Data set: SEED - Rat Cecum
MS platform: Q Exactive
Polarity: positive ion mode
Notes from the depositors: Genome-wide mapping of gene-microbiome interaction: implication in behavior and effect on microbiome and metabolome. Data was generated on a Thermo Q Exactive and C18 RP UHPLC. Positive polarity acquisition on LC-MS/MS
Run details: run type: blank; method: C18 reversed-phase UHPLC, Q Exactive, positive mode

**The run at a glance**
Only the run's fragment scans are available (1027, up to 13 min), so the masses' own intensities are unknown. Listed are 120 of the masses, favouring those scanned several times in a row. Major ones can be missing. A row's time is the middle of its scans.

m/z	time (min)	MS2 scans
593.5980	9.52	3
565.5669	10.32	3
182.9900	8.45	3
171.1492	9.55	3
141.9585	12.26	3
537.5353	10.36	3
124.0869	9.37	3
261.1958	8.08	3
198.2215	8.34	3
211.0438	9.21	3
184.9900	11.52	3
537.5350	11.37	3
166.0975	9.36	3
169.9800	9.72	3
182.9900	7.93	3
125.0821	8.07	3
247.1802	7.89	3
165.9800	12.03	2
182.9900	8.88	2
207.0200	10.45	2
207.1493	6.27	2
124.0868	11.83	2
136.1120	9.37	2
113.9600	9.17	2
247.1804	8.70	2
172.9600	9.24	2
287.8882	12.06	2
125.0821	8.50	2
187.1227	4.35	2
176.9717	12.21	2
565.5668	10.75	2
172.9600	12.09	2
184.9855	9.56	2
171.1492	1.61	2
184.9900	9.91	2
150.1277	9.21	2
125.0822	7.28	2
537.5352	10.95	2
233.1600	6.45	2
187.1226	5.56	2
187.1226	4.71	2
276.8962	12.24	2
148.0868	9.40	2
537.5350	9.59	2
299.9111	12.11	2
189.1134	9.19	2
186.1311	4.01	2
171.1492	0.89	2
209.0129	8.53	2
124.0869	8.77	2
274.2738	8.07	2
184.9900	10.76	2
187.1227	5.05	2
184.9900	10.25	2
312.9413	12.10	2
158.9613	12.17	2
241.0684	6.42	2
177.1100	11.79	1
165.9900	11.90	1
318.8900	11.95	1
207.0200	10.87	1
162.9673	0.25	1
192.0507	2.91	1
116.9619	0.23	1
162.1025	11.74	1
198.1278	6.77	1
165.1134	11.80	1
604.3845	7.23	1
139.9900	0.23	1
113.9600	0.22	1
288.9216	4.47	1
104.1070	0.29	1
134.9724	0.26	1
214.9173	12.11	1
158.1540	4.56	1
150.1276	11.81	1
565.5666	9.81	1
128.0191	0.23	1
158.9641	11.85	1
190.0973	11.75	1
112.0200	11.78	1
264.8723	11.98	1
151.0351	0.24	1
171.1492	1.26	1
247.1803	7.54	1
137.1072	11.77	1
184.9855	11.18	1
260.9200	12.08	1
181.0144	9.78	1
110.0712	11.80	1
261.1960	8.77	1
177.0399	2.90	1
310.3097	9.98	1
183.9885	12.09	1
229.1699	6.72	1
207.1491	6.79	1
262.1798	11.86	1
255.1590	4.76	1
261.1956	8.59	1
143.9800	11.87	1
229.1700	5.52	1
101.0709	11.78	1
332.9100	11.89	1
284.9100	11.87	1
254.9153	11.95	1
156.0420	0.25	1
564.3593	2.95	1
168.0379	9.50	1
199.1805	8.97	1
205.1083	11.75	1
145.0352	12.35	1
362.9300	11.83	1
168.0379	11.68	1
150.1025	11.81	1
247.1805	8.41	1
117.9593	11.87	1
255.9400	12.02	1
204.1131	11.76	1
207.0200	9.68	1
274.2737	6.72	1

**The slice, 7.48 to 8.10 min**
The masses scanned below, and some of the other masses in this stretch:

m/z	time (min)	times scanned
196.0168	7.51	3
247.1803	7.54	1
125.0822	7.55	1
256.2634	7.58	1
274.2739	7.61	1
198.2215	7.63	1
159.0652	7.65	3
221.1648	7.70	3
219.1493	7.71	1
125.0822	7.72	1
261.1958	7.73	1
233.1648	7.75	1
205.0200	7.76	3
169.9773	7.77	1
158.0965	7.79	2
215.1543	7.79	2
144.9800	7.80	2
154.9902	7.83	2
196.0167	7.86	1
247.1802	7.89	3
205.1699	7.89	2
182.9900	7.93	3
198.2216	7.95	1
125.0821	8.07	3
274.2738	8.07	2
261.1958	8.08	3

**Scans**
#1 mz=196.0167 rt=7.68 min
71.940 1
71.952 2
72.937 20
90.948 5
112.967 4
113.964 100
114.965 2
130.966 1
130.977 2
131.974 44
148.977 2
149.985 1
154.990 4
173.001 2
Reads as inorganic or metal-containing ion. (p = 0.80)

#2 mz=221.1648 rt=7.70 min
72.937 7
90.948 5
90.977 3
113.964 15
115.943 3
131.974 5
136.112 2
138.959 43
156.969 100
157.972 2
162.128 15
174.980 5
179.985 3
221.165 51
Reads as inorganic or metal-containing ion. (p = 0.80)

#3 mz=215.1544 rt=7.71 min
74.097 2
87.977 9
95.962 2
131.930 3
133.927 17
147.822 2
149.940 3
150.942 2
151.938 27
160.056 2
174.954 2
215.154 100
Reads as inorganic or metal-containing ion. (p = 0.80)

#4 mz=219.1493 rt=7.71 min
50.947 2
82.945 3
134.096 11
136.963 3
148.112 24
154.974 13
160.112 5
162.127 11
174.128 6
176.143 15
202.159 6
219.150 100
Ion C13H19N2O+, likely [M+H]+ of C13H18N2O; structure open. (p = 0.85).
Peak assignments: m/z 219.150 precursor; m/z 176.143 C12H18N+ loss of HNCO; m/z 174.128 C12H16N+ loss of CH3NO; m/z 162.127 C11H16N+ loss of C2H3NO; m/z 160.112 C11H14N+ loss of C2H5NO; m/z 148.112 C10H14N+ loss of C3H5NO; m/z 134.096 C9H12N+ loss of C4H7NO

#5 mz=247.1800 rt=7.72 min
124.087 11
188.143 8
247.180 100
The ion is C15H23N2O+. A better scan would help confirm this.

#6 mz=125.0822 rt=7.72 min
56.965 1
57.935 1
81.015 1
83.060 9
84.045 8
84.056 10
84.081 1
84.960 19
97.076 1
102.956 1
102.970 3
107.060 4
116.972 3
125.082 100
Tentative composition C5H9N4+.

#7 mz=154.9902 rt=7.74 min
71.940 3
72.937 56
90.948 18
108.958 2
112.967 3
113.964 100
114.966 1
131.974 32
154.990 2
Reads as inorganic or metal-containing ion. (p = 0.80)

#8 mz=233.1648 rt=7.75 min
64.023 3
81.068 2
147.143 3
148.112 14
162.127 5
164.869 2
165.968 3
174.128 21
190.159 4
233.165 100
Ion C14H21N2O+, likely [M+H]+ of C14H20N2O; structure open. (p = 0.78).
Peak assignments: m/z 233.165 precursor; m/z 190.159 C13H20N+ loss of HNCO; m/z 174.128 C12H16N+ loss of C2H5NO; m/z 162.127 C11H16N+ loss of C3H5NO; m/z 148.112 C10H14N+ loss of C4H7NO

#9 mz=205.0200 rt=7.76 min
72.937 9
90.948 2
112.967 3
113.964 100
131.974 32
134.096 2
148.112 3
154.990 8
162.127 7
Reads as inorganic or metal-containing ion. (p = 0.80)

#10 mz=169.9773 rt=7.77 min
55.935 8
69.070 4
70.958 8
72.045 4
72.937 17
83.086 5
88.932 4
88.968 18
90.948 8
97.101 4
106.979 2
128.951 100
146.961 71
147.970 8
Reads as inorganic or metal-containing ion. (p = 0.80)

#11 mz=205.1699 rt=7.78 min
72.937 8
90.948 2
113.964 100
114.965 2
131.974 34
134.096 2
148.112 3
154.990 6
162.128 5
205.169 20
Tentative composition C13H21N2+. The call may need more than this one scan. Some main peaks are unassigned, so the spectrum may be mixed.

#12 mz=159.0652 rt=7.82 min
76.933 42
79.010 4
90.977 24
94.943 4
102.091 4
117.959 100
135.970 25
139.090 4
Reads as inorganic or metal-containing ion. (p = 0.80)

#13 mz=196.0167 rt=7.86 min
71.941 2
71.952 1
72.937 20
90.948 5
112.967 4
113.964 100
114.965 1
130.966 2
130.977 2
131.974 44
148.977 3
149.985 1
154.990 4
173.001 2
Reads as inorganic or metal-containing ion. (p = 0.80)

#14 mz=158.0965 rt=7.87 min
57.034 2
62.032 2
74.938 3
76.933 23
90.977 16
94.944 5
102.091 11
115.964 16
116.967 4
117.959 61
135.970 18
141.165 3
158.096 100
Reads as inorganic or metal-containing ion. (p = 0.80)

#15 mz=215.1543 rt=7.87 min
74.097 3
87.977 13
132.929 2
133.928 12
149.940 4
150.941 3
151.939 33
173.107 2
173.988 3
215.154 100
Reads as inorganic or metal-containing ion. (p = 0.80)

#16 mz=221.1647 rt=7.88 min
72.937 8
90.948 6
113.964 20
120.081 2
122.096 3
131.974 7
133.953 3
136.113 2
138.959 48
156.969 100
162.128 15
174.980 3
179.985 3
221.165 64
Reads as inorganic or metal-containing ion. (p = 0.80)

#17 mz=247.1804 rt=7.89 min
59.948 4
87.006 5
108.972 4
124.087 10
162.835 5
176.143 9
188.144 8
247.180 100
The ion is C15H23N2O+. A better scan would help confirm this.

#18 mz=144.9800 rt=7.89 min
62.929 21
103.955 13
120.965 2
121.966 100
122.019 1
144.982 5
Reads as inorganic or metal-containing ion. A better scan would help confirm this. (p = 0.78)

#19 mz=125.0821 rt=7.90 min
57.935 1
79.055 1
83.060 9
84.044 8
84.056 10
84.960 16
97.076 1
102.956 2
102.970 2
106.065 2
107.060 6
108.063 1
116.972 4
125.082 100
Tentative composition C5H9N4+.

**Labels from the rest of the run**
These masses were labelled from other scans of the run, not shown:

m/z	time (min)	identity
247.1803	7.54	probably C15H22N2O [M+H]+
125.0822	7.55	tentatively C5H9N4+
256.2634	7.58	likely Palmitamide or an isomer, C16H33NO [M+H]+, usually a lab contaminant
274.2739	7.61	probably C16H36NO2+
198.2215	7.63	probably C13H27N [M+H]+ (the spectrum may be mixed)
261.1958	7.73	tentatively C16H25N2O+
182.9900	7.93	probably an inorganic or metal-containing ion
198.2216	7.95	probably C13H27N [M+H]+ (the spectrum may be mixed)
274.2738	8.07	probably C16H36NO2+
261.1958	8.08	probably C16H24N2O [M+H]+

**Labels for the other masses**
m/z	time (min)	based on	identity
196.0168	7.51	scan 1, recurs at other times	probably an inorganic or metal-containing ion (perhaps background, or a peak's tail)
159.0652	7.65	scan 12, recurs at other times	probably an inorganic or metal-containing ion (perhaps background, or a peak's tail)
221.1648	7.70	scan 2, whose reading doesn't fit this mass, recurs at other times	unknown (perhaps background, or a peak's tail)
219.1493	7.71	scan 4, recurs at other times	probably C13H18N2O [M+H]+ (perhaps background, or a peak's tail)
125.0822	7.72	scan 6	tentatively C5H9N4+
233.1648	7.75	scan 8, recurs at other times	probably C14H20N2O [M+H]+ (perhaps background, or a peak's tail)
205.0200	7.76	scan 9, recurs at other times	probably an inorganic or metal-containing ion (perhaps background, or a peak's tail)
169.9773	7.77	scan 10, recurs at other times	probably an inorganic or metal-containing ion (perhaps background, or a peak's tail)
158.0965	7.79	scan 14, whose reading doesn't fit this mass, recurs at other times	unknown (perhaps background, or a peak's tail)
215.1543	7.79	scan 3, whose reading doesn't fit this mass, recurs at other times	unknown (perhaps background, or a peak's tail)
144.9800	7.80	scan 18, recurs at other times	probably an inorganic or metal-containing ion (perhaps background, or a peak's tail)
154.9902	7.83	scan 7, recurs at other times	probably an inorganic or metal-containing ion (perhaps background, or a peak's tail)
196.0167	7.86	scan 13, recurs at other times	probably an inorganic or metal-containing ion (perhaps background, or a peak's tail)
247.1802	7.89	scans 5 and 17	probably C15H23N2O+
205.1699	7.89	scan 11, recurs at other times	tentatively C13H21N2+ (the spectrum may be mixed) (perhaps background, or a peak's tail)
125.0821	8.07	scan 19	tentatively C5H9N4+